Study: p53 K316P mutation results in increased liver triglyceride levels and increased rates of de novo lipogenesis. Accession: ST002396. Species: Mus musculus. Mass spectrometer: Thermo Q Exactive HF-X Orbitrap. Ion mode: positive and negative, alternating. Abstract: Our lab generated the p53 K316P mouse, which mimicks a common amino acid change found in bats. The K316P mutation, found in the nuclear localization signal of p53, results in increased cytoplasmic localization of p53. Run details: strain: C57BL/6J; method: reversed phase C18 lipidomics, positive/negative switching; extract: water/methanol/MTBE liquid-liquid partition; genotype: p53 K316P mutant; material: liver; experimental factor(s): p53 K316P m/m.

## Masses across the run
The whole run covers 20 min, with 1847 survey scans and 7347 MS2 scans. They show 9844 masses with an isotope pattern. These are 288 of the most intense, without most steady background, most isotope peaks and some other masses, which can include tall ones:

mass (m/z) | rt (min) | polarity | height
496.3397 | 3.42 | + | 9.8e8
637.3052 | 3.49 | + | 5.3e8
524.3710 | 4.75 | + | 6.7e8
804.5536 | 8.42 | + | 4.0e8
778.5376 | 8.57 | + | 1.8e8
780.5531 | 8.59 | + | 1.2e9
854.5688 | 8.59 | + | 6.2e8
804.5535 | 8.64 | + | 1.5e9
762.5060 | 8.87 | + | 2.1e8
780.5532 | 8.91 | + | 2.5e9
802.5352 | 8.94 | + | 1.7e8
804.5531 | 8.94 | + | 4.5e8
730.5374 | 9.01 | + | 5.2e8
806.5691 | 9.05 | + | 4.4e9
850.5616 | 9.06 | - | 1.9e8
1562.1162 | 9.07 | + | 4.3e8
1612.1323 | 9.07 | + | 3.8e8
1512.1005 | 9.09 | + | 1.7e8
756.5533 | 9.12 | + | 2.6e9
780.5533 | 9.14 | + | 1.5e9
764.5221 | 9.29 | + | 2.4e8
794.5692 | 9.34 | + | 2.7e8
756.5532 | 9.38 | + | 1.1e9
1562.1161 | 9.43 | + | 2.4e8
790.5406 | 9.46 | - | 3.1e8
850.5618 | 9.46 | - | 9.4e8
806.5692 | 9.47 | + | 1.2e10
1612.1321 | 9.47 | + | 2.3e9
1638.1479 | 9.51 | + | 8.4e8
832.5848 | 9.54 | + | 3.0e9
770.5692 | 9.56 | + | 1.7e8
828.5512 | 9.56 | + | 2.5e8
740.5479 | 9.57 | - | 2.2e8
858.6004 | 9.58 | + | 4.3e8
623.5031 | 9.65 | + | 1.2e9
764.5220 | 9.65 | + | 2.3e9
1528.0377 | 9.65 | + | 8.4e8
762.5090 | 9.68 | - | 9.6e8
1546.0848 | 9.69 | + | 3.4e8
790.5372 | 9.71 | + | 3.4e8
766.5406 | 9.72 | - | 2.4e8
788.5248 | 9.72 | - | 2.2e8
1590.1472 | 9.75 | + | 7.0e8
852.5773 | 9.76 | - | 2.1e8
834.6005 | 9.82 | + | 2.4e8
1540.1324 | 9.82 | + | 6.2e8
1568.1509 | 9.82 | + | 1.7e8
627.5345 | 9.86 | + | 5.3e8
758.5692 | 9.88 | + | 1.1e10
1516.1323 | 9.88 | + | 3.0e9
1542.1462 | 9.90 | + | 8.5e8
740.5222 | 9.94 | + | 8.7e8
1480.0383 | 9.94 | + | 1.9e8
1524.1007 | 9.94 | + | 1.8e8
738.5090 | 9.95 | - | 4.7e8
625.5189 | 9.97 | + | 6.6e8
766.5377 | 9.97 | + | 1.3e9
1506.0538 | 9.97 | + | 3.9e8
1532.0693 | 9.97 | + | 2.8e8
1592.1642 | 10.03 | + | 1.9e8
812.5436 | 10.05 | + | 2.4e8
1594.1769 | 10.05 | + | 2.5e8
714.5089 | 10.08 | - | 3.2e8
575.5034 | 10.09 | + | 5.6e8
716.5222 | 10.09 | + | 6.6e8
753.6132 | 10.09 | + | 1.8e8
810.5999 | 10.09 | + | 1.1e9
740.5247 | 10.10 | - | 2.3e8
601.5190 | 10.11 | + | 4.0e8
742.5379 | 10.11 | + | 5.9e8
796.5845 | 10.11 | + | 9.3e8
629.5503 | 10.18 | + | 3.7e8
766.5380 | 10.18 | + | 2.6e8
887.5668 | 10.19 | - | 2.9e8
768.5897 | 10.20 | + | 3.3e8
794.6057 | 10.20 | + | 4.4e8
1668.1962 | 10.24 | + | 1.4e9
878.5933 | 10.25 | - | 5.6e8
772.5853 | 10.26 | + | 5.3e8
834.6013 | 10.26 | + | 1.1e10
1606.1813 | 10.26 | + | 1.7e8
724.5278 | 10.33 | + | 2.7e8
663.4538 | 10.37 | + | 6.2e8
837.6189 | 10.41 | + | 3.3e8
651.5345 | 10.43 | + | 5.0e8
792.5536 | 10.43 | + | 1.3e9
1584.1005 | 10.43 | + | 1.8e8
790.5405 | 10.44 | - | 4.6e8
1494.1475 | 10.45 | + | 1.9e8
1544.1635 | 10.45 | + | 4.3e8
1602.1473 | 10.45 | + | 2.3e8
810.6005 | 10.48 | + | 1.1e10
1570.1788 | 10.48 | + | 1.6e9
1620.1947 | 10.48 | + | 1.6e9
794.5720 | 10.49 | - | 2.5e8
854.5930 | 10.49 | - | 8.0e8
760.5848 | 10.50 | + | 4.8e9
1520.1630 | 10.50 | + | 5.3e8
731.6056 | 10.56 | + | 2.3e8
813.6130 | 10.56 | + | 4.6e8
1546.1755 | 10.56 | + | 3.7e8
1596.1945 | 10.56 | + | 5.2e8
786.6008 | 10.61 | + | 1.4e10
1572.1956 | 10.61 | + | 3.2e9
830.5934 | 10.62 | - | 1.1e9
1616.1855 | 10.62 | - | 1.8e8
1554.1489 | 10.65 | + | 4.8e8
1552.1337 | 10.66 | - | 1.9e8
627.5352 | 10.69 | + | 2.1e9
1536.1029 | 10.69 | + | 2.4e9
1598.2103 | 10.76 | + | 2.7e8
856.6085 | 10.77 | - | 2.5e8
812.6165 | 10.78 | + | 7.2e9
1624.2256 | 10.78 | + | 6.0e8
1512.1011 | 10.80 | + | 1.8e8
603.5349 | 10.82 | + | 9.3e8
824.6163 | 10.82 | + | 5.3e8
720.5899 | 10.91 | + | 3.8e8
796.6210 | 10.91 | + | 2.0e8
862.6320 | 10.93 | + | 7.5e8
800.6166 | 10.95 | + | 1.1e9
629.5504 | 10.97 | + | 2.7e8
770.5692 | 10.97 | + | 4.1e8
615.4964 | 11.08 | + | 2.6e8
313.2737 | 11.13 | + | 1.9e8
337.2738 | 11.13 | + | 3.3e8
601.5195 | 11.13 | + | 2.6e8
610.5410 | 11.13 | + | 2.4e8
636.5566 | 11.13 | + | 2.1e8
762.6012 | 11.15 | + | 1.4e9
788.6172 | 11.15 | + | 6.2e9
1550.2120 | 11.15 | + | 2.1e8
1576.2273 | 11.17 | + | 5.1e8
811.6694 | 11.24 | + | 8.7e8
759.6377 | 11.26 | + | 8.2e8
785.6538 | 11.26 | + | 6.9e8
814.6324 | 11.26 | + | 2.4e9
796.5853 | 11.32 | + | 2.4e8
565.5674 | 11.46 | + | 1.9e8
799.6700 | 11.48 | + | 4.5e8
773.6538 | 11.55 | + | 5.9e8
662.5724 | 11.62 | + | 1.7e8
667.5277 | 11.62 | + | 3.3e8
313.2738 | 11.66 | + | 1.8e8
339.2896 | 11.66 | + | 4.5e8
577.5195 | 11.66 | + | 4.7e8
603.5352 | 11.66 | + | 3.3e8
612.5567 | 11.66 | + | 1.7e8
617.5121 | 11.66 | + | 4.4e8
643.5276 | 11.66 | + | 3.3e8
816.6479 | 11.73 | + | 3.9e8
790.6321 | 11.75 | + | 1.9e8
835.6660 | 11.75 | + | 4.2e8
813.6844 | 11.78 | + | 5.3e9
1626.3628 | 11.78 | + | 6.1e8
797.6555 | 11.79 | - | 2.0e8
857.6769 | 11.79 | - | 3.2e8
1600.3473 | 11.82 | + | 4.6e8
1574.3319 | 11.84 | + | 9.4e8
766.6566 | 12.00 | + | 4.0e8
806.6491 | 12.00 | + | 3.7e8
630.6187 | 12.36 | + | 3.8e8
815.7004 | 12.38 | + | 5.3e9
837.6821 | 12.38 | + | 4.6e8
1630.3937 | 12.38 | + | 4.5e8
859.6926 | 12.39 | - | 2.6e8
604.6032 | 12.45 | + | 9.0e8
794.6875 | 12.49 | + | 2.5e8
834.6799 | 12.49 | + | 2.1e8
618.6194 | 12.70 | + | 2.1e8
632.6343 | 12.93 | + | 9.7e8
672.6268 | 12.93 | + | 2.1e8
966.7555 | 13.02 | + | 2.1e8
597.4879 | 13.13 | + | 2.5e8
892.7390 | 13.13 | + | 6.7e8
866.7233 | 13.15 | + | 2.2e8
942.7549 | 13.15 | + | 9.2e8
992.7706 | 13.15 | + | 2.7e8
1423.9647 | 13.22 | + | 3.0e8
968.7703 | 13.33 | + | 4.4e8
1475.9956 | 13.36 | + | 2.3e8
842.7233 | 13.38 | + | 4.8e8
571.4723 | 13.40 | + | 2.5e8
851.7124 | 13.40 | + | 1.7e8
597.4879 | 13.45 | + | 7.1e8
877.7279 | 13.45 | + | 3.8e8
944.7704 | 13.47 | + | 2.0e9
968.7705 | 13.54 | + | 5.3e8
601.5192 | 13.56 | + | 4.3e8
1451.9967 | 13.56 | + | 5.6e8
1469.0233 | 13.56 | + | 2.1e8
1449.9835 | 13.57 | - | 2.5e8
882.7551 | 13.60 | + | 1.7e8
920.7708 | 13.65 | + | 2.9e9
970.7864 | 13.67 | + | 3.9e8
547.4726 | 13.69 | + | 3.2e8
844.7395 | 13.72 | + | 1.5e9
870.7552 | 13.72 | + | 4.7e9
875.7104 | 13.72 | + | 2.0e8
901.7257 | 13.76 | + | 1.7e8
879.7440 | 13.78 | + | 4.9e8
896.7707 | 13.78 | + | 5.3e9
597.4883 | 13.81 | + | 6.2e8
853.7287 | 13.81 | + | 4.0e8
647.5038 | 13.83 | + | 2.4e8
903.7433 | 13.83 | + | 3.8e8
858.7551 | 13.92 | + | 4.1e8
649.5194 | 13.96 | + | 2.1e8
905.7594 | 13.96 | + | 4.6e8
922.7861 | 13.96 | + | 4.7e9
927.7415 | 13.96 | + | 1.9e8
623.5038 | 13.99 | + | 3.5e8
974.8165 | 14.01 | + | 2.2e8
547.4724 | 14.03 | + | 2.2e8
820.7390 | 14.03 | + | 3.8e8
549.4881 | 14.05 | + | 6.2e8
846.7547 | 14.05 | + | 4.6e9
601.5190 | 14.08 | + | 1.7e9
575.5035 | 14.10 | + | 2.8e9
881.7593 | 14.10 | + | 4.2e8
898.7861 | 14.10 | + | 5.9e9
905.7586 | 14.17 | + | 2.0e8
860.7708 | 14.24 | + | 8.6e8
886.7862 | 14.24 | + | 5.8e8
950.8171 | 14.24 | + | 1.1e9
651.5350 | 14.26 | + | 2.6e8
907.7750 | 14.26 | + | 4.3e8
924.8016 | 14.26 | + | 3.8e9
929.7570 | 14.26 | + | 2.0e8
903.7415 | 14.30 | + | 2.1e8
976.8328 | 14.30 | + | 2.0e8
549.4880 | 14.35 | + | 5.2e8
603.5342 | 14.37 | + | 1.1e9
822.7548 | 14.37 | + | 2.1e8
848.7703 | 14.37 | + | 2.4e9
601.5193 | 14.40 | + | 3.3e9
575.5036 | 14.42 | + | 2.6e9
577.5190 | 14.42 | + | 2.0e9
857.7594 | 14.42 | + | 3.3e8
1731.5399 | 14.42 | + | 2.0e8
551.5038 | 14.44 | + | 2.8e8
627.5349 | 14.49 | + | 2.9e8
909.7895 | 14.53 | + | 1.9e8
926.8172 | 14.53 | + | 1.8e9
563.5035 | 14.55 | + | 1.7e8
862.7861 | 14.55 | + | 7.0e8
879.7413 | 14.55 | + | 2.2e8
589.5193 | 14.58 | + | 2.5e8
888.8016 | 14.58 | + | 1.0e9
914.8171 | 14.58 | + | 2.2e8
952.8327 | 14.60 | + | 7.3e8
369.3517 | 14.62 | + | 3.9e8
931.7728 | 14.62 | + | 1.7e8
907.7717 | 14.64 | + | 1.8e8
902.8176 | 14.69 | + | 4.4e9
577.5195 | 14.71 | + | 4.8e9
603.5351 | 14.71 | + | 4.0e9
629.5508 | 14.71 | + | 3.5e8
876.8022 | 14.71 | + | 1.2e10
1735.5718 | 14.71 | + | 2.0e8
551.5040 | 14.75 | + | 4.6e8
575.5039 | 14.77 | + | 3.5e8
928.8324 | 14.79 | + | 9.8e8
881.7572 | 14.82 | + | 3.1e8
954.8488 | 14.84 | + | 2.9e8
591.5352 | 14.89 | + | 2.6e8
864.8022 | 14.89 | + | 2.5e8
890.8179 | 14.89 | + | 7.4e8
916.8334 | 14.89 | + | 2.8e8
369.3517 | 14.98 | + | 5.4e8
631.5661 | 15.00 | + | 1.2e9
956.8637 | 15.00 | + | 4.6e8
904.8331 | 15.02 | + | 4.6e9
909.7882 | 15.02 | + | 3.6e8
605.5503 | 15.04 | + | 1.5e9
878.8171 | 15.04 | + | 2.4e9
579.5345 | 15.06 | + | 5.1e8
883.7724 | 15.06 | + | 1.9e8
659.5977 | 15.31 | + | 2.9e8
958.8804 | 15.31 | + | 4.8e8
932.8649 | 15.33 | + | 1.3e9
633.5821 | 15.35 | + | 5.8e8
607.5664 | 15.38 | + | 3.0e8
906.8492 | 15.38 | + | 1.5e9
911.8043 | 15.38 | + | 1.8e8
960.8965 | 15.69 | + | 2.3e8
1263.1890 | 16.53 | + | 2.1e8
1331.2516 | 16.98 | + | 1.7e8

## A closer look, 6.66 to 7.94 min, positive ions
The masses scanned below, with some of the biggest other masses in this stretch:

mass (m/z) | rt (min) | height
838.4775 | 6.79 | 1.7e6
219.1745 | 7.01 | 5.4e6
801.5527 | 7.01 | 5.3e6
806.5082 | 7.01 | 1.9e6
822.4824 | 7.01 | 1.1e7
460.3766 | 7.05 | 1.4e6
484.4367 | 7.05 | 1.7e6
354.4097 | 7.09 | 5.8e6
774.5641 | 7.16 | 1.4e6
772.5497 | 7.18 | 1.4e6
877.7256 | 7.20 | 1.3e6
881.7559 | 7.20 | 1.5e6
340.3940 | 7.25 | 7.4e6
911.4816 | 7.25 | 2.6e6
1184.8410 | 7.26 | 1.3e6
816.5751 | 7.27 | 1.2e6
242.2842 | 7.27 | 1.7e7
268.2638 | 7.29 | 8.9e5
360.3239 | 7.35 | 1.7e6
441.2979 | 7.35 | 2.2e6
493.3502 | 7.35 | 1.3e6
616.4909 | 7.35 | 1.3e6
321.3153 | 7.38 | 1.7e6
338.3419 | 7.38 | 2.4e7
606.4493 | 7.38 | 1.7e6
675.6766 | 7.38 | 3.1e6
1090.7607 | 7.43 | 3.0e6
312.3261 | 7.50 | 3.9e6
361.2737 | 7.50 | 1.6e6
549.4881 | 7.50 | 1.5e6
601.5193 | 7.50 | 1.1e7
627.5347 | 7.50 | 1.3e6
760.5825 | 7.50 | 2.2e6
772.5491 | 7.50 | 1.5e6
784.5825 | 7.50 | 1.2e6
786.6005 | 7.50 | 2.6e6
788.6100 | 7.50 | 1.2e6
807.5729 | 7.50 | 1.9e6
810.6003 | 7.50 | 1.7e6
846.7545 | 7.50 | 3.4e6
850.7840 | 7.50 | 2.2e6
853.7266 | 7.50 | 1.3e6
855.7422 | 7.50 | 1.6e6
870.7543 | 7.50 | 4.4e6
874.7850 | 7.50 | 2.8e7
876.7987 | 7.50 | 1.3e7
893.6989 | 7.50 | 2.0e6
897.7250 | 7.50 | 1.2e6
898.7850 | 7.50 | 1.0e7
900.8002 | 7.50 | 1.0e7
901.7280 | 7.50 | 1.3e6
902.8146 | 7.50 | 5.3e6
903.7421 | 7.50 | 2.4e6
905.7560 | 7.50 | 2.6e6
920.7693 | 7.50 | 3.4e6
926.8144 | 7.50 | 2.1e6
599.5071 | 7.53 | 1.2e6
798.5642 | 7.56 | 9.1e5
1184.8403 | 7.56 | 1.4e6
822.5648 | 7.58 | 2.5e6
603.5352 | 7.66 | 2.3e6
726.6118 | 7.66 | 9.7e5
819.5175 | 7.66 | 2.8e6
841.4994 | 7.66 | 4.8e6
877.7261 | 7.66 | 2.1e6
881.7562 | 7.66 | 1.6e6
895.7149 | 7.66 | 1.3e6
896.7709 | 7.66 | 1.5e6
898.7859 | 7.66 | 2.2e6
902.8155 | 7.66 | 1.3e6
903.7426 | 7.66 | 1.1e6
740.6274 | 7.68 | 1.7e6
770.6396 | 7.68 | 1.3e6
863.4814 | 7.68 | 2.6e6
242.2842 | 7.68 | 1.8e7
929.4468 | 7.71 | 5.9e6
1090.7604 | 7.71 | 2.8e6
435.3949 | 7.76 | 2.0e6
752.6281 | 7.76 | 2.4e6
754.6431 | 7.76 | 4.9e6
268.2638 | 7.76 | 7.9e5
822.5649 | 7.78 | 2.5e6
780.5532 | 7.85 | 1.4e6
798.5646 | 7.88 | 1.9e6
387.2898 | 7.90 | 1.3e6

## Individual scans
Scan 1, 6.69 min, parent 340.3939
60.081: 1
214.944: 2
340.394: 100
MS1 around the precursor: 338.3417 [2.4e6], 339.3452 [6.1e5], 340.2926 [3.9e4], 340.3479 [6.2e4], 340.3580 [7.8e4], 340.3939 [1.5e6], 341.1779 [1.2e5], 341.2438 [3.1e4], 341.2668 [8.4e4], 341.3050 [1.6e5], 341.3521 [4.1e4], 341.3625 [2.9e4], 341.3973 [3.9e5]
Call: Ion formula C23H50N+; adduct and structure open. This scan alone may not settle the call.

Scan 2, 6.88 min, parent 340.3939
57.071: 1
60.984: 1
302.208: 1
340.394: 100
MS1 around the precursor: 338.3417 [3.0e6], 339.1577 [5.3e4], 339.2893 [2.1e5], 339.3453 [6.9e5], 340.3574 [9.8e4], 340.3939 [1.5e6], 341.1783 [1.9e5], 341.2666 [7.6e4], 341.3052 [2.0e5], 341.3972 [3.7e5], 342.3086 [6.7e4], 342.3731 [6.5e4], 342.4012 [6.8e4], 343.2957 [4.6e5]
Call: Best ion formula, uncertain: C23H50N+. This scan alone may not settle the call.

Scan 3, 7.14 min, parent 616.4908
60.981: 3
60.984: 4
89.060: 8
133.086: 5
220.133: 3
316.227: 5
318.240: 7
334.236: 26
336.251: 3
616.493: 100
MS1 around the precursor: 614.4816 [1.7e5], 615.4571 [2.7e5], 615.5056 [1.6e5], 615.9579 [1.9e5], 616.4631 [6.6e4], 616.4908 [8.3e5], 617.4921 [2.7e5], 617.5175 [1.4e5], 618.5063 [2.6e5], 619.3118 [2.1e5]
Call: By mass alone: 133.086 C6H13O3+, 89.060 C4H9O2+. Possible markers: 133.086 (polyethylene glycol unit), 89.060 (polyethylene glycol unit).

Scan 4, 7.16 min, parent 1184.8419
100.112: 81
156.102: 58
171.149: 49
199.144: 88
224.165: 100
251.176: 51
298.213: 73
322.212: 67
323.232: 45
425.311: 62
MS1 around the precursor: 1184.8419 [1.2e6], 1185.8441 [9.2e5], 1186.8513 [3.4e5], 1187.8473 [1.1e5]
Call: Tentatively CC=CCC(C)C=C1C(=O)NC(CC)C(=O)N(C)CC(=O)N(C)C(CC(C)C)C(=O)NC(C(C)C)C(=O)N(C)C(CC(C)C)C(=O)NC(C)C(=O)NC(C)C(=O)N(C)C(CC(C)C)C(=O)N(C)C(CC(C)C)C(=O)N(C)C(C(C)C)C(=O)N1C or a related isomer (C62H109N11O11, [M+H]+). (p = 0.52).
Peak assignments: 323.232 = C14H27N8O+; 298.213 = C15H28N3O3+; 251.176 = C14H23N2O2+; 224.165 = C13H22NO2+; 171.149 = C9H19N2O+; 156.102 = C8H14NO2+; 100.112 = C6H14N+
Structure candidates, most likely first: CC=CCC(C)C=C1C(=O)NC(CC)C(=O)N(C)CC(=O)N(C)C(CC(C)C)C(=O)NC(C(C)C)C(=O)N(C)C(CC(C)C)C(=O)NC(C)C(=O)NC(C)C(=O)N(C)C(CC(C)C)C(=O)N(C)C(CC(C)C)C(=O)N(C)C(C(C)C)C(=O)N1C as [M+H]+ (21%); CC=CCC(C)C1CC(C)C2C(=O)N(C)C1C(=O)NC(CC)C(=O)N(C)CC(=O)N(C)C(CC(C)C)C(=O)NC(C(C)C)C(=O)N(C)C(CC(C)C)C(=O)NC(C)C(=O)NC(C)C(=O)N(C)C(CC(C)C)C(=O)N(C)C(CC(C)C)C(=O)N2C as [M+H]+ (5%); Isocyclosporin A, CC=CCC(C)C1OC(=O)C(C(C)C)N(C)C(=O)C(CC(C)C)N(C)C(=O)C(CC(C)C)N(C)C(=O)C(C)NC(=O)C(C)NC(=O)C(CC(C)C)N(C)C(=O)C(C(C)C)NC(=O)C(CC(C)C)N(C)C(=O)CN(C)C(=O)C(CC)NC(=O)C1NC as [M+H-H2O]+ (3%); something else (71%)

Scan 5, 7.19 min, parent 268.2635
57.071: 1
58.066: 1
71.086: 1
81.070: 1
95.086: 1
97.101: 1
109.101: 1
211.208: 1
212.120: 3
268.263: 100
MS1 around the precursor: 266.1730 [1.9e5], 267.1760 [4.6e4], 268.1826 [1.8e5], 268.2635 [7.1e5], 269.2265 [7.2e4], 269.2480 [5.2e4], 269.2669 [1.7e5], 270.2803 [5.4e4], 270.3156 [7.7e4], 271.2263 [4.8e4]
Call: Ion formula C17H34NO+; adduct and structure open. (p = 1.00).
Peak assignments: 268.263 = C17H34NO+ (precursor); 109.101 = C8H13+; 97.101 = C7H13+; 95.086 = C7H11+; 81.070 = C6H9+; 71.086 = C5H11+; 58.066 = C3H8N+; 57.071 = C4H9+

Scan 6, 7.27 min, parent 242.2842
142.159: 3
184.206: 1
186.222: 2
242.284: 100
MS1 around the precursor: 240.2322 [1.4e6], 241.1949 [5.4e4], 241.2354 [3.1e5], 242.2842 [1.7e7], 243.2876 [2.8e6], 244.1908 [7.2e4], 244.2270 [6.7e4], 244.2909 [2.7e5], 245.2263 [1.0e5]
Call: Likely Tetrabutylammonium, CCCC[N+](CCCC)(CCCC)CCCC or a close isomer (C16H36N, [M]+). (p = 0.88). Class: Organonitrogen compounds.
Peak assignments: 242.284 = C16H36N+ (precursor); 186.222 = C12H28N+ (C4H8 lost); 184.206 = C12H26N+ (C4H10 lost); 142.159 = C9H20N+
Structure candidates for C16H36N [M]+, most likely first: Tetrabutylammonium, CCCC[N+](CCCC)(CCCC)CCCC (48%); something else (52%)

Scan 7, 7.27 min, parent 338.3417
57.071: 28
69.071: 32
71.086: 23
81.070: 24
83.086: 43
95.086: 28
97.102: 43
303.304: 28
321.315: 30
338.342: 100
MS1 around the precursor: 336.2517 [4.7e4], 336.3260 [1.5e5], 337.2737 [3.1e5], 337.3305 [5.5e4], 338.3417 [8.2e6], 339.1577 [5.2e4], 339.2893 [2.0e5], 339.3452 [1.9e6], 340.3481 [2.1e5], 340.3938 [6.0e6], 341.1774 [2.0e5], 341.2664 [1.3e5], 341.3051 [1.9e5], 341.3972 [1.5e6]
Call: FA 22:1 amide, C22H43NO, [M+H]+ (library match). Double-bond position and branching are not determined.
Peak assignments: 338.342 = C22H44NO+ (precursor); 97.102 = C7H13+; 95.086 = C7H11+; 83.086 = C6H11+; 81.070 = C6H9+; 71.086 = C5H11+; 69.071 = C5H9+; 57.071 = C4H9+

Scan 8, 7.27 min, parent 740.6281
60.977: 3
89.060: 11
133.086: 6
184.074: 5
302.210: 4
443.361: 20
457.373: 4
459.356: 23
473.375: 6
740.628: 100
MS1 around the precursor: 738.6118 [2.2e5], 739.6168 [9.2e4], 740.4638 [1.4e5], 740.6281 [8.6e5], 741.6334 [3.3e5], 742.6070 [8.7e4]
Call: By mass alone: 133.086 C6H13O3+, 89.060 C4H9O2+. Possible markers: 133.086 (polyethylene glycol unit), 89.060 (polyethylene glycol unit).

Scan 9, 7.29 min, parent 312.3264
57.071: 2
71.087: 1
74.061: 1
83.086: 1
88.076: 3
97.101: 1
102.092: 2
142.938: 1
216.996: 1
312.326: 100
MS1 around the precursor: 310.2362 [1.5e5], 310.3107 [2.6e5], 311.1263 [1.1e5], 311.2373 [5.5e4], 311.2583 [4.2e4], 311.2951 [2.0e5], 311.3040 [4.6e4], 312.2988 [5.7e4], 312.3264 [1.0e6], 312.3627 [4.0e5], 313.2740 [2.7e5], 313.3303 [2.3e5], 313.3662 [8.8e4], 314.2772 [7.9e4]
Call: Tentatively Icosanamide, CCCCCCCCCCCCCCCCCCCC(N)=O or a related isomer (C20H41NO, [M+H]+). (p = 0.52). Class: Fatty Acyls.
Peak assignments: 312.326 = C20H42NO+ (precursor); 102.092 = C5H12NO+; 97.101 = C7H13+; 88.076 = C4H10NO+; 83.086 = C6H11+; 74.061 = C3H8NO+; 71.087 = C5H11+; 57.071 = C4H9+
Structure candidates for C20H41NO [M+H]+, most likely first: Icosanamide, CCCCCCCCCCCCCCCCCCCC(N)=O (35%); something else (65%)

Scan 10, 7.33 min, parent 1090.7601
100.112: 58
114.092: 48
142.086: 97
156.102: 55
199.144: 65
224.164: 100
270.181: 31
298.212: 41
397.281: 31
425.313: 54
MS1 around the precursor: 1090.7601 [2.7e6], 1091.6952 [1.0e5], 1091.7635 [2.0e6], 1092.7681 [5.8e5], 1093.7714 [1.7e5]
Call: Likely formula C55H99N11O11 ([M+H]+, ion C55H100N11O11+). (p = 0.78).
Peak assignments: 224.164 = C11H20N4O+•; 199.144 = C10H19N2O2+; 156.102 = C8H14NO2+; 142.086 = C7H12NO2+; 114.092 = C6H12NO+; 100.112 = C6H14N+
Structure candidates for C55H99N11O11 [M+H]+, most likely first: CCC1NC(=O)CN(C)C(=O)C(C(C)C)N(C)C(=O)C(CC(C)C)N(C)C(=O)C(CC(C)C)N(C)C(=O)C(C)NC(=O)C(C)NC(=O)C(CC(C)C)N(C)C(=O)C(C(C)C)NC(=O)C(CC(C)C)N(C)C(=O)CN(C)C1=O (17%); something else (83%)

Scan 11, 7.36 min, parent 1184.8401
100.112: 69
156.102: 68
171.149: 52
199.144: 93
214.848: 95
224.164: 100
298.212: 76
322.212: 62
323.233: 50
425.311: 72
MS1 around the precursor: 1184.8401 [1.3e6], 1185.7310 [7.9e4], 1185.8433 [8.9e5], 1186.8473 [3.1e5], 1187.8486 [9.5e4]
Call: Tentatively CC=CCC(C)C=C1C(=O)NC(CC)C(=O)N(C)CC(=O)N(C)C(CC(C)C)C(=O)NC(C(C)C)C(=O)N(C)C(CC(C)C)C(=O)NC(C)C(=O)NC(C)C(=O)N(C)C(CC(C)C)C(=O)N(C)C(CC(C)C)C(=O)N(C)C(C(C)C)C(=O)N1C or a related isomer (C62H109N11O11, [M+H]+). (p = 0.52).
Peak assignments: 323.233 = C18H31N2O3+; 224.164 = C13H22NO2+; 199.144 = C10H19N2O2+; 171.149 = C9H19N2O+; 156.102 = C8H14NO2+; 100.112 = C6H14N+
Structure candidates, most likely first: CC=CCC(C)C=C1C(=O)NC(CC)C(=O)N(C)CC(=O)N(C)C(CC(C)C)C(=O)NC(C(C)C)C(=O)N(C)C(CC(C)C)C(=O)NC(C)C(=O)NC(C)C(=O)N(C)C(CC(C)C)C(=O)N(C)C(CC(C)C)C(=O)N(C)C(C(C)C)C(=O)N1C as [M+H]+ (21%); CC=CCC(C)C1CC(C)C2C(=O)N(C)C1C(=O)NC(CC)C(=O)N(C)CC(=O)N(C)C(CC(C)C)C(=O)NC(C(C)C)C(=O)N(C)C(CC(C)C)C(=O)NC(C)C(=O)NC(C)C(=O)N(C)C(CC(C)C)C(=O)N(C)C(CC(C)C)C(=O)N2C as [M+H]+ (5%); Isocyclosporin A, CC=CCC(C)C1OC(=O)C(C(C)C)N(C)C(=O)C(CC(C)C)N(C)C(=O)C(CC(C)C)N(C)C(=O)C(C)NC(=O)C(C)NC(=O)C(CC(C)C)N(C)C(=O)C(C(C)C)NC(=O)C(CC(C)C)N(C)C(=O)CN(C)C(=O)C(CC)NC(=O)C1NC as [M+H-H2O]+ (3%); something else (71%)

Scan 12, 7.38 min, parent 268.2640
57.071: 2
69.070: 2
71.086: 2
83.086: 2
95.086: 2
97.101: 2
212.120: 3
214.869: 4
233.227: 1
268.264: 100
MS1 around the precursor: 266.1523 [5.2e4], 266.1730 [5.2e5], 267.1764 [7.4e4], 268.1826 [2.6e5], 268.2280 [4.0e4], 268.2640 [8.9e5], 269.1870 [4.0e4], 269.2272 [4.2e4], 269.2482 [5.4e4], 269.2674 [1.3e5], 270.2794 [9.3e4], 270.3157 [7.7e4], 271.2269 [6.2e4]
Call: Ion formula C17H34NO+; adduct and structure open. (p = 1.00).
Peak assignments: 268.264 = C17H34NO+ (precursor); 233.227 = C17H29+ (H2O + NH3 lost); 97.101 = C7H13+; 95.086 = C7H11+; 83.086 = C6H11+; 71.086 = C5H11+; 69.070 = C5H9+; 57.071 = C4H9+

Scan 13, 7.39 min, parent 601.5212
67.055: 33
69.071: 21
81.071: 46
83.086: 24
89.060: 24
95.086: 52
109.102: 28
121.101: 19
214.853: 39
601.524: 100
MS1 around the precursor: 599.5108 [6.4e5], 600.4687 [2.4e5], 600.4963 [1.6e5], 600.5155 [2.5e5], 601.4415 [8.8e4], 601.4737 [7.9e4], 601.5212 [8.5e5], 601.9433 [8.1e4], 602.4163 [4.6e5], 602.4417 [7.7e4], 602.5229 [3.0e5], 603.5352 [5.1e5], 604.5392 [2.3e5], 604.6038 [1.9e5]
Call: Best ion formula, uncertain: C39H69O4+.
Peak assignments: 601.524 = C39H69O4+ (precursor); 121.101 = C9H13+; 109.102 = C8H13+; 95.086 = C7H11+; 83.086 = C6H11+; 81.071 = C6H9+; 69.071 = C5H9+; 67.055 = C5H7+

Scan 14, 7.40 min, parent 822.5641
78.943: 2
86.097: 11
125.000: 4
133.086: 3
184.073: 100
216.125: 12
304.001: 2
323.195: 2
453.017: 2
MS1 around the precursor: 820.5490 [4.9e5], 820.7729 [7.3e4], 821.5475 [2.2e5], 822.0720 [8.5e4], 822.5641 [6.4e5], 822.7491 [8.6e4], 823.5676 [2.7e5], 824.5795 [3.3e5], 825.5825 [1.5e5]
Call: Likely formula C46H80NO9P ([M+H]+, ion C46H81NO9P+). (p = 0.88). Class: Glycerophospholipids.
Peak assignments: 216.125 = C10H18NO4+; 184.073 = C5H15NO4P+; 86.097 = C5H12N+

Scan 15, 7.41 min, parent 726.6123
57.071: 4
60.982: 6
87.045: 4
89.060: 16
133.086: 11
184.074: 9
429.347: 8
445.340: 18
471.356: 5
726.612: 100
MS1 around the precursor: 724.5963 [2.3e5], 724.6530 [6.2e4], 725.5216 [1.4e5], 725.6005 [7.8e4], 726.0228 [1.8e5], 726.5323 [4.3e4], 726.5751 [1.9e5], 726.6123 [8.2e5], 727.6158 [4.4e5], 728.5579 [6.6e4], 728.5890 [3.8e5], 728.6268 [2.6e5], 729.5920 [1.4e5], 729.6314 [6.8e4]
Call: By mass alone: 133.086 C6H13O3+, 89.060 C4H9O2+, 87.045 C4H7O2+, 57.071 C4H9+. Possible markers: 133.086 (polyethylene glycol unit), 89.060 (polyethylene glycol unit).

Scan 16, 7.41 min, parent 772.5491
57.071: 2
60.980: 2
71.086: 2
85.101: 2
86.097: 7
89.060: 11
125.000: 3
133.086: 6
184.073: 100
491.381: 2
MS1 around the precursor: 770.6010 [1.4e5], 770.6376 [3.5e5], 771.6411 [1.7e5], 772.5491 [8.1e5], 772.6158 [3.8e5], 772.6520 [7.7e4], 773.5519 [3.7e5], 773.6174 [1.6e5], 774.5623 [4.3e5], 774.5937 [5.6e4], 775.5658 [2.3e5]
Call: Probably PC 34:3;O, C42H78NO9P, as [M+H]+. This scan alone may not settle the call. (p = 0.81).
Peak assignments: 184.073 = C5H15NO4P+; 86.097 = C5H12N+

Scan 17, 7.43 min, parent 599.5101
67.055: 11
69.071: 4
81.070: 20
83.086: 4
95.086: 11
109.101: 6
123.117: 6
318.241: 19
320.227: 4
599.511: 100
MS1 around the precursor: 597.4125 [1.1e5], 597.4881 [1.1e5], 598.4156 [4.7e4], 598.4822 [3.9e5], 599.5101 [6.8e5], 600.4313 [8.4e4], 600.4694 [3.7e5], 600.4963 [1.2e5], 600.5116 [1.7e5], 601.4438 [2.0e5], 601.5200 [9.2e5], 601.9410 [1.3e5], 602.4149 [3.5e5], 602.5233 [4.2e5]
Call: By mass alone: 123.117 C9H15+, 109.101 C8H13+, 95.086 C7H11+, 83.086 C6H11+, 81.070 C6H9+, 69.071 C5H9+, 67.055 C5H7+.

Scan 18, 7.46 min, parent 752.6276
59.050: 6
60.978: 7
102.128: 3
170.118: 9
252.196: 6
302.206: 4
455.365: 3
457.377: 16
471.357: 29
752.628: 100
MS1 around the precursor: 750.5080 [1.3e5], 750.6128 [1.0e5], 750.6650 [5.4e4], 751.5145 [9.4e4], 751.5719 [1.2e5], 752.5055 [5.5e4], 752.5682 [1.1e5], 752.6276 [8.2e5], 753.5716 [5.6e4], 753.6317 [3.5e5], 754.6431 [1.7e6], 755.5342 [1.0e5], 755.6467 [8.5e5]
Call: By mass alone: 102.128 C6H16N+, 59.050 C3H7O+.

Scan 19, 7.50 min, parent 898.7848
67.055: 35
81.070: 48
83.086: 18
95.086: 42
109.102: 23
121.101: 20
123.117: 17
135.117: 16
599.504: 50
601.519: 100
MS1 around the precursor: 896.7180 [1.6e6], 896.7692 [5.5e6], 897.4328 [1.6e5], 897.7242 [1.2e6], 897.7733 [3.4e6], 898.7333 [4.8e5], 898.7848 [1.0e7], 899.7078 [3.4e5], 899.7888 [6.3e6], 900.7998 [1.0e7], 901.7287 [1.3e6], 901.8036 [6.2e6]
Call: Level 3: TG 54:5 | C57H100O6 | [M+NH4]+. Sum composition; the individual chains are not resolved.
Peak assignments: 601.519 = C39H69O4+; 599.504 = C39H67O4+; 135.117 = C10H15+; 123.117 = C9H15+; 121.101 = C9H13+; 109.102 = C8H13+; 95.086 = C7H11+; 83.086 = C6H11+; 81.070 = C6H9+; 67.055 = C5H7+

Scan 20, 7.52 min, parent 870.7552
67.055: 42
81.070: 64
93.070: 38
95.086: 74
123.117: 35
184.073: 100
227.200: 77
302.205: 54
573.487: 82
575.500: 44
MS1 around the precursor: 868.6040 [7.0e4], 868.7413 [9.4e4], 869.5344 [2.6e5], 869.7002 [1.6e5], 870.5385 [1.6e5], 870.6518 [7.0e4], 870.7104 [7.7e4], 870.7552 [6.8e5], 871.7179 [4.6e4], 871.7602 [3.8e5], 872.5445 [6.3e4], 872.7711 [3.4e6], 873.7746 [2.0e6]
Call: By mass alone: 123.117 C9H15+, 95.086 C7H11+, 93.070 C7H9+, 81.070 C6H9+, 67.055 C5H7+.

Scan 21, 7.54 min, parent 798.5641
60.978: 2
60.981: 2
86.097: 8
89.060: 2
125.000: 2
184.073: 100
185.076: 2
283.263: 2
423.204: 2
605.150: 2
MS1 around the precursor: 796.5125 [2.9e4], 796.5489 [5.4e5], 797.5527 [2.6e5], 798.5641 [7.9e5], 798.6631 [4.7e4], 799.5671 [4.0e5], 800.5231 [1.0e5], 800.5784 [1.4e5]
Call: [M+H]+ of PC 36:4;O, C44H80NO9P. (p = 0.97).
Peak assignments: 184.073 = C5H15NO4P+; 86.097 = C5H12N+

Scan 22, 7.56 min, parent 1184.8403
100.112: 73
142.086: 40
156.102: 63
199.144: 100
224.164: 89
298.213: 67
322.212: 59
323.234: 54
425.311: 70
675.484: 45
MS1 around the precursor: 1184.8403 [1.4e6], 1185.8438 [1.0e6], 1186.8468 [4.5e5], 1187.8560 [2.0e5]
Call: Tentatively CC=CCC(C)C=C1C(=O)NC(CC)C(=O)N(C)CC(=O)N(C)C(CC(C)C)C(=O)NC(C(C)C)C(=O)N(C)C(CC(C)C)C(=O)NC(C)C(=O)NC(C)C(=O)N(C)C(CC(C)C)C(=O)N(C)C(CC(C)C)C(=O)N(C)C(C(C)C)C(=O)N1C or a related isomer (C62H109N11O11, [M+H]+). (p = 0.52).
Peak assignments: 323.234 = C18H31N2O3+; 298.213 = C15H28N3O3+; 224.164 = C11H20N4O+•; 156.102 = C8H14NO2+; 142.086 = C7H12NO2+; 100.112 = C6H14N+
Structure candidates, most likely first: CC=CCC(C)C=C1C(=O)NC(CC)C(=O)N(C)CC(=O)N(C)C(CC(C)C)C(=O)NC(C(C)C)C(=O)N(C)C(CC(C)C)C(=O)NC(C)C(=O)NC(C)C(=O)N(C)C(CC(C)C)C(=O)N(C)C(CC(C)C)C(=O)N(C)C(C(C)C)C(=O)N1C as [M+H]+ (21%); CC=CCC(C)C1CC(C)C2C(=O)N(C)C1C(=O)NC(CC)C(=O)N(C)CC(=O)N(C)C(CC(C)C)C(=O)NC(C(C)C)C(=O)N(C)C(CC(C)C)C(=O)NC(C)C(=O)NC(C)C(=O)N(C)C(CC(C)C)C(=O)N(C)C(CC(C)C)C(=O)N2C as [M+H]+ (5%); Isocyclosporin A, CC=CCC(C)C1OC(=O)C(C(C)C)N(C)C(=O)C(CC(C)C)N(C)C(=O)C(CC(C)C)N(C)C(=O)C(C)NC(=O)C(C)NC(=O)C(CC(C)C)N(C)C(=O)C(C(C)C)NC(=O)C(CC(C)C)N(C)C(=O)CN(C)C(=O)C(CC)NC(=O)C1NC as [M+H-H2O]+ (3%); something else (71%)

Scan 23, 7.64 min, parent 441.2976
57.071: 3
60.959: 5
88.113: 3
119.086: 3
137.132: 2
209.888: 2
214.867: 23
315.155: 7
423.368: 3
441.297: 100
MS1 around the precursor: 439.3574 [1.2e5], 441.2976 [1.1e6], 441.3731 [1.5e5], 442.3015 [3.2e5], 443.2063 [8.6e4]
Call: Best ion formula, uncertain: C26H42NaO4+. This scan alone may not settle the call.

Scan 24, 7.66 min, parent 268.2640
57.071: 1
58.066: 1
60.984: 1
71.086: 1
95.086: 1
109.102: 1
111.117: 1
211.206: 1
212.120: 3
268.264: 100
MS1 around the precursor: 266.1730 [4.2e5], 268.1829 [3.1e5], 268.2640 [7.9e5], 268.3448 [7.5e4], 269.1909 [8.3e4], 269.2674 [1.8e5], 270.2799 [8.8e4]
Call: Ion formula C17H34NO+; adduct and structure open. (p = 1.00).
Peak assignments: 268.264 = C17H34NO+ (precursor); 211.206 = C14H27O+ (C3H7N lost); 111.117 = C8H15+; 109.102 = C8H13+; 95.086 = C7H11+; 71.086 = C5H11+; 58.066 = C3H8N+; 57.071 = C4H9+

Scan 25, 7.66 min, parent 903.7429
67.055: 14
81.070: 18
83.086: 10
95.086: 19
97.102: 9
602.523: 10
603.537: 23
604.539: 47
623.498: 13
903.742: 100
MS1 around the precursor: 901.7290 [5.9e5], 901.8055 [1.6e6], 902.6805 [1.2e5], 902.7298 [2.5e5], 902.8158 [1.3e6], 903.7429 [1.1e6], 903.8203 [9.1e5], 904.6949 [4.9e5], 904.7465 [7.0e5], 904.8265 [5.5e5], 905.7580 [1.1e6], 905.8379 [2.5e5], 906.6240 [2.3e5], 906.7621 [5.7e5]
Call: Best ion formula, uncertain: C57H100NaO6+. (p = 0.75).
Peak assignments: 903.742 = C57H100NaO6+ (precursor); 97.102 = C7H13+; 95.086 = C7H11+; 83.086 = C6H11+; 81.070 = C6H9+; 67.055 = C5H7+

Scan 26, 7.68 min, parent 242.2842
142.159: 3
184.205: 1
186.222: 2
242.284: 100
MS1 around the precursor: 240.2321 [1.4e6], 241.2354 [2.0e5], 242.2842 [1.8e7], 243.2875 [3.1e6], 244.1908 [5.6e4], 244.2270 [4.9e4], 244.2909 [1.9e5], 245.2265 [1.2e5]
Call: Likely Tetrabutylammonium, CCCC[N+](CCCC)(CCCC)CCCC or a close isomer (C16H36N, [M]+). (p = 0.88). Class: Organonitrogen compounds.
Peak assignments: 242.284 = C16H36N+ (precursor); 186.222 = C12H28N+ (C4H8 lost); 142.159 = C9H20N+
Structure candidates for C16H36N [M]+, most likely first: Tetrabutylammonium, CCCC[N+](CCCC)(CCCC)CCCC (48%); something else (52%)

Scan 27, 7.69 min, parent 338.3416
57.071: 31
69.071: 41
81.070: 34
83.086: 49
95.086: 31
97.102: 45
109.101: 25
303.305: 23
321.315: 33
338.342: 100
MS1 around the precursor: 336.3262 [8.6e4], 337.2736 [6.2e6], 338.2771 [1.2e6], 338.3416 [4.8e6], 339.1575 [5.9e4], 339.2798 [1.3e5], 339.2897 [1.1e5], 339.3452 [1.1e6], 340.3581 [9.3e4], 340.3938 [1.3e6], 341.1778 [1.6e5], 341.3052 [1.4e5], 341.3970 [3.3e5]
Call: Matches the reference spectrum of FA 22:1 amide: C22H43NO, ion [M+H]+. The chain is known only by its carbons and double bonds. Compound class: fatty acid amide.
Peak assignments: 338.342 = C22H44NO+ (precursor); 321.315 = C22H41O+ (NH3 lost); 303.305 = C22H39+ (H2O + NH3 lost); 109.101 = C8H13+; 97.102 = C7H13+; 95.086 = C7H11+; 83.086 = C6H11+; 81.070 = C6H9+; 69.071 = C5H9+; 57.071 = C4H9+

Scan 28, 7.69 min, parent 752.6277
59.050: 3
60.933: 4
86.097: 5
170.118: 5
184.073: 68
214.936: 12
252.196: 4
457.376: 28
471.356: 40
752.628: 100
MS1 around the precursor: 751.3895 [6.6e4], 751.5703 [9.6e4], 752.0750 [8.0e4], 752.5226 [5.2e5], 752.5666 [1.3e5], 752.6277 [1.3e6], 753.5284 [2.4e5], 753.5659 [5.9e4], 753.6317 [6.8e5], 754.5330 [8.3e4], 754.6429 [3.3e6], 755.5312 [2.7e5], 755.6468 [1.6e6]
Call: By mass alone: 170.118 C9H16NO2+, 86.097 C5H12N+.

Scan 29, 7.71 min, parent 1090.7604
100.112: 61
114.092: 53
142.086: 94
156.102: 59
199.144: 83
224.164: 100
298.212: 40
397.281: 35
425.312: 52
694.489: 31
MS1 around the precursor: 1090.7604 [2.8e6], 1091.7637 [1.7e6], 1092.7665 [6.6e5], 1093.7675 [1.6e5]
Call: Likely formula C55H99N11O11 ([M+H]+, ion C55H100N11O11+). (p = 0.78).
Peak assignments: 224.164 = C11H20N4O+•; 199.144 = C10H19N2O2+; 156.102 = C8H14NO2+; 142.086 = C7H12NO2+; 114.092 = C6H12NO+; 100.112 = C6H14N+
Structure candidates for C55H99N11O11 [M+H]+, most likely first: CCC1NC(=O)CN(C)C(=O)C(C(C)C)N(C)C(=O)C(CC(C)C)N(C)C(=O)C(CC(C)C)N(C)C(=O)C(C)NC(=O)C(C)NC(=O)C(CC(C)C)N(C)C(=O)C(C(C)C)NC(=O)C(CC(C)C)N(C)C(=O)CN(C)C1=O (17%); something else (83%)

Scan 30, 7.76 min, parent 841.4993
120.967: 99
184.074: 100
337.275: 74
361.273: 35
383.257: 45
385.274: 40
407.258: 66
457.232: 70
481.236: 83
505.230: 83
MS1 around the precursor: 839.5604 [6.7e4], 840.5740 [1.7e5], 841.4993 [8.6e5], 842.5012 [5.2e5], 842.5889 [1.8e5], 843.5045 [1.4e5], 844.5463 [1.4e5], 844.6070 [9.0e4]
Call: No confident match or formula.

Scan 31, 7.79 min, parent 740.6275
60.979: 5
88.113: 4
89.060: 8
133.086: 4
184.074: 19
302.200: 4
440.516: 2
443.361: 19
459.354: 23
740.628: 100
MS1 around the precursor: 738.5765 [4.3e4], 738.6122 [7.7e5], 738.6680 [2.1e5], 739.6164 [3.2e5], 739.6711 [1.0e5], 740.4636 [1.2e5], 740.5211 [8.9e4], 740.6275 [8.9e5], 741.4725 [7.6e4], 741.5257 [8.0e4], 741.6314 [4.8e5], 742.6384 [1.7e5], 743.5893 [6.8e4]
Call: By mass alone: 89.060 C4H9O2+, 88.113 C5H14N+. Possible markers: 89.060 (polyethylene glycol unit).

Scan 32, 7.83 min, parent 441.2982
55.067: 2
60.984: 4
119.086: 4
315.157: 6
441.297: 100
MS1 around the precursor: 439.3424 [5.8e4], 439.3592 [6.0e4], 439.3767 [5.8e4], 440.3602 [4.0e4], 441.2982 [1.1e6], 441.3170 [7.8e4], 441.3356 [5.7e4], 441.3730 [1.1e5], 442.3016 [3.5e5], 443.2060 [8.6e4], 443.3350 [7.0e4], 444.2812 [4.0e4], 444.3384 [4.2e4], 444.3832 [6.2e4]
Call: Tentatively Diisononyl phthalate, CC(C)CCCCCCOC(=O)c1ccccc1C(=O)OCCCCCCC(C)C or a related isomer (C26H42O4, [M+Na]+). (p = 0.67). Class: Benzene and substituted derivatives.
Peak assignments: 441.297 = C26H42NaO4+ (precursor); 315.157 = C17H24NaO4+; 119.086 = C9H11+
Structure candidates for C26H42O4 [M+Na]+, most likely first: Diisononyl phthalate, CC(C)CCCCCCOC(=O)c1ccccc1C(=O)OCCCCCCC(C)C (26%); dinonyl benzene-1,4-dicarboxylate, CCCCCCCCCOC(=O)c1ccc(C(=O)OCCCCCCCCC)cc1 (12%); Dinonyl phthalate, CCCCCCCCCOC(=O)c1ccccc1C(=O)OCCCCCCCCC (6%); Bis(3,5,5-trimethylhexyl) phthalate, CC(CCOC(=O)c1ccccc1C(=O)OCCC(C)CC(C)(C)C)CC(C)(C)C (5%); bis(3,5,5-trimethylhexyl) benzene-1,4-dicarboxylate, CC(CCOC(=O)c1ccc(C(=O)OCCC(C)CC(C)(C)C)cc1)CC(C)(C)C (5%); something else (46%)

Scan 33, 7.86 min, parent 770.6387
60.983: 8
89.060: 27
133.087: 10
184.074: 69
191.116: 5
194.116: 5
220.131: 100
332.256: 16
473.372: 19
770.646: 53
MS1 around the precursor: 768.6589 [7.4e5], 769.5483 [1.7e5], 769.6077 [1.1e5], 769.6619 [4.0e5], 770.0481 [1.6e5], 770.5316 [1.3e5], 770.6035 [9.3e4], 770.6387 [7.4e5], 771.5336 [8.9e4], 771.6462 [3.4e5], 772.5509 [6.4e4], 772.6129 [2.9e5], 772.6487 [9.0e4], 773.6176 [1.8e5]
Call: By mass alone: 133.087 C6H13O3+, 89.060 C4H9O2+. Possible markers: 89.060 (polyethylene glycol unit).

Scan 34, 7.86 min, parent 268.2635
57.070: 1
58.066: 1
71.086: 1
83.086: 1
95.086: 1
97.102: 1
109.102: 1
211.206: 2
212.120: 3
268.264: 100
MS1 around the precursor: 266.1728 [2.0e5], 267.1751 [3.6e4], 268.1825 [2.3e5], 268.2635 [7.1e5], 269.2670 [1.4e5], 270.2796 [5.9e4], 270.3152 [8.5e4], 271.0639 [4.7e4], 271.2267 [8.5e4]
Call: Ion formula C17H34NO+; adduct and structure open. (p = 1.00).
Peak assignments: 268.264 = C17H34NO+ (precursor); 211.206 = C14H27O+ (C3H7N lost); 109.102 = C8H13+; 97.102 = C7H13+; 95.086 = C7H11+; 83.086 = C6H11+; 71.086 = C5H11+; 58.066 = C3H8N+; 57.070 = C4H9+

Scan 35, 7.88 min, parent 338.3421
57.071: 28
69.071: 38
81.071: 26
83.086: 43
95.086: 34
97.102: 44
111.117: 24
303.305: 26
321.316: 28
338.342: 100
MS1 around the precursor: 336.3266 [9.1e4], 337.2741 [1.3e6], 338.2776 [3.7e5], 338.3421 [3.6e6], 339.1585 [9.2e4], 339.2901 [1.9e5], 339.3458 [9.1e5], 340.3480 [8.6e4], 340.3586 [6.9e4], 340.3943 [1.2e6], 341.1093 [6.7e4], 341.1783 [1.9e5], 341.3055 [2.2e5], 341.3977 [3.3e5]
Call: Likely formula C22H43NO ([M+H]+, ion C22H44NO+). (p = 0.95). Class: Fatty Acyls.
Peak assignments: 338.342 = C22H44NO+ (precursor); 321.316 = C22H41O+ (NH3 lost); 303.305 = C22H39+ (H2O + NH3 lost); 111.117 = C8H15+; 97.102 = C7H13+; 95.086 = C7H11+; 83.086 = C6H11+; 81.071 = C6H9+; 69.071 = C5H9+; 57.071 = C4H9+

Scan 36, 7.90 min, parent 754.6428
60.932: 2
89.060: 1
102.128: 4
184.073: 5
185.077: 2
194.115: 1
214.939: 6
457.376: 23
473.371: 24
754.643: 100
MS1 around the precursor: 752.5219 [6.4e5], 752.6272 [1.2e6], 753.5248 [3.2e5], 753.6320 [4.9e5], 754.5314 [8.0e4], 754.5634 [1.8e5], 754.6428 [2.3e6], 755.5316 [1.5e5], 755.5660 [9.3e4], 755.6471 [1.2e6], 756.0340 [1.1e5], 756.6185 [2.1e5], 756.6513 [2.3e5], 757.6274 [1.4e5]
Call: By mass alone: 102.128 C6H16N+, 89.060 C4H9O2+.

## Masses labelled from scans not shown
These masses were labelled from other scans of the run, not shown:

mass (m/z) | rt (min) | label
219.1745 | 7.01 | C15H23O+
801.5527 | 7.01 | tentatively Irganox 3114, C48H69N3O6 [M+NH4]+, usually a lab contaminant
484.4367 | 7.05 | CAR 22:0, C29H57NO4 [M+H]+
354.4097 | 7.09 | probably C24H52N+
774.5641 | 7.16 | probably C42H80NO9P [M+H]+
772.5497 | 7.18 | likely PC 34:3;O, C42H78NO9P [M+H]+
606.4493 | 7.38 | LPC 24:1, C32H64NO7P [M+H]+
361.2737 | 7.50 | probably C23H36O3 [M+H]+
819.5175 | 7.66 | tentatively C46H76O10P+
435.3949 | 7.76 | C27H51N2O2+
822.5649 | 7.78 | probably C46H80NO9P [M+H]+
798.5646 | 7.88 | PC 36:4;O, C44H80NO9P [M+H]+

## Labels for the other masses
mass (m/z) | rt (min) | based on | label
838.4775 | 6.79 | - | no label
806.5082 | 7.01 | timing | probably [M+Na]+ of the molecule that gives 801.5527 (tentatively Irganox 3114), usually a lab contaminant
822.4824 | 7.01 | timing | probably [M+K]+ of the molecule that gives 801.5527 (tentatively Irganox 3114), usually a lab contaminant
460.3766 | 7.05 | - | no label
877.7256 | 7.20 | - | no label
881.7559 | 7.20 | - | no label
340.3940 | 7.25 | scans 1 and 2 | probably C23H50N+
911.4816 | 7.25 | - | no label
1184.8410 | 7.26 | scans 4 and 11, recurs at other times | tentatively CC=CCC(C)C=C1C(=O)NC(CC)C(=O)N(C)CC(=O)N(C)C(CC(C)C)C(=O)NC(C(C)C)C(=O)N(C)C(CC(C)C)C(=O)NC(C)C(=O)NC(C)C(=O)N(C)C(CC(C)C)C(=O)N(C)C(CC(C)C)C(=O)N(C)C(C(C)C)C(=O)N1C or an isomer, C62H109N11O11 [M+H]+ (perhaps background, or a peak's tail)
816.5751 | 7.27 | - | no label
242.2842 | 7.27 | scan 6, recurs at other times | likely Tetrabutylammonium or an isomer, C16H36N [M]+, usually a lab contaminant (perhaps background, or a peak's tail)
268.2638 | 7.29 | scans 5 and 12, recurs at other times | C17H34NO+ (perhaps background, or a peak's tail)
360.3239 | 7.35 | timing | probably [M+Na]+ of the molecule that gives 338.3419 (putatively FA 22:1 amide), usually a lab contaminant
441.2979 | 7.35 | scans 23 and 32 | tentatively Diisononyl phthalate or an isomer, C26H42O4 [M+Na]+, usually a lab contaminant
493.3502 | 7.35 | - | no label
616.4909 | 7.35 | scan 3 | no label
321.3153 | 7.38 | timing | probably [M+H-NH3]+ of the molecule that gives 338.3419 (putatively FA 22:1 amide), usually a lab contaminant
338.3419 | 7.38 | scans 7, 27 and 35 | putatively FA 22:1 amide, C22H43NO [M+H]+, usually a lab contaminant
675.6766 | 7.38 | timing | probably [2M+H]+ of the molecule that gives 338.3419 (putatively FA 22:1 amide), usually a lab contaminant
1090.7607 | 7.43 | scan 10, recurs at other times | probably C55H99N11O11 [M+H]+ (perhaps background, or a peak's tail)
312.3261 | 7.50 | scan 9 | tentatively Icosanamide or an isomer, C20H41NO [M+H]+
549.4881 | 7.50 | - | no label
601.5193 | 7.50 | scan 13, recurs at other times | tentatively C39H69O4+ (perhaps background, or a peak's tail)
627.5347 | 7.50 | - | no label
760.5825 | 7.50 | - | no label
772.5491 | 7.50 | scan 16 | likely PC 34:3;O, C42H78NO9P [M+H]+
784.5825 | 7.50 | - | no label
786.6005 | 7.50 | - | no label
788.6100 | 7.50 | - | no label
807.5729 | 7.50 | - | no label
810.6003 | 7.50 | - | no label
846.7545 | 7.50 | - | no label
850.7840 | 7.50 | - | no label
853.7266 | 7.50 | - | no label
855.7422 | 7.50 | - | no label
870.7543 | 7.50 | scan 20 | no label
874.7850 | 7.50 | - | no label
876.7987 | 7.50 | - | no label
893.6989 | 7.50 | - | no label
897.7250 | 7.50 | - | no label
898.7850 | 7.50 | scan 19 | TG 54:5, C57H100O6 [M+NH4]+
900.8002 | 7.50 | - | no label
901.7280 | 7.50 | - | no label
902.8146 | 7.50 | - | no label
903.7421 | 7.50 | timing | probably [M+Na]+ of the molecule that gives 898.7850 (TG 54:5)
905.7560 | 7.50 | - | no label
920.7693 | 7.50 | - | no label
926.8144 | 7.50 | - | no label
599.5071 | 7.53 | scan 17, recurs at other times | no label (perhaps background, or a peak's tail)
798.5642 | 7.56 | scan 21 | PC 36:4;O, C44H80NO9P [M+H]+
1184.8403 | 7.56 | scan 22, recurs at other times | tentatively CC=CCC(C)C=C1C(=O)NC(CC)C(=O)N(C)CC(=O)N(C)C(CC(C)C)C(=O)NC(C(C)C)C(=O)N(C)C(CC(C)C)C(=O)NC(C)C(=O)NC(C)C(=O)N(C)C(CC(C)C)C(=O)N(C)C(CC(C)C)C(=O)N(C)C(C(C)C)C(=O)N1C or an isomer, C62H109N11O11 [M+H]+ (perhaps background, or a peak's tail)
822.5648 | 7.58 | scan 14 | probably C46H80NO9P [M+H]+
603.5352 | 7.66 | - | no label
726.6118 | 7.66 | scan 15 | no label
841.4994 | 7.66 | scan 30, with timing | probably [M+Na]+ of the molecule that gives 819.5175 (tentatively C46H75O10P)
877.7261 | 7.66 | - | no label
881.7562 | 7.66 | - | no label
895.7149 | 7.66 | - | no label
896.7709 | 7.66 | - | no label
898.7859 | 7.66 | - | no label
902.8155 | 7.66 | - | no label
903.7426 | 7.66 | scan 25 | tentatively C57H100NaO6+
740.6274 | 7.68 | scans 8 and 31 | no label
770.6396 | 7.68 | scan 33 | no label
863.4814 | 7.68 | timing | probably [M+2Na-H]+ of the molecule that gives 819.5175 (tentatively C46H75O10P)
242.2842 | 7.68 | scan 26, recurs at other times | likely Tetrabutylammonium or an isomer, C16H36N [M]+, usually a lab contaminant (perhaps background, or a peak's tail)
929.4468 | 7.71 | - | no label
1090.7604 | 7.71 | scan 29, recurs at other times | probably C55H99N11O11 [M+H]+ (perhaps background, or a peak's tail)
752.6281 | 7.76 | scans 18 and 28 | no label
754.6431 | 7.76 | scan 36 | no label
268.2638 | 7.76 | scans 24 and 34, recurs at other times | C17H34NO+ (perhaps background, or a peak's tail)
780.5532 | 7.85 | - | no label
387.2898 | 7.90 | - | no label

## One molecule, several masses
- At 7.01 min, 3 masses probably come from one molecule, tentatively Irganox 3114 (C48H69N3O6), usually a lab contaminant: 801.5527 [M+NH4]+, 806.5082 [M+Na]+ and 822.4824 [M+K]+.
- At 7.38 min, 4 masses probably come from one molecule, putatively FA 22:1 amide (C22H43NO), usually a lab contaminant: 338.3419 [M+H]+, 360.3239 [M+Na]+, 675.6766 [2M+H]+ and 321.3153 [M+H-NH3]+.
- At 7.50 min, 2 masses probably come from one molecule, TG 54:5 (C57H100O6): 898.7850 [M+NH4]+ and 903.7421 [M+Na]+.
- At 7.66 min, 3 masses probably come from one molecule, C46H75O10P: 819.5175 [M+H]+, 841.4994 [M+Na]+ and 863.4814 [M+2Na-H]+.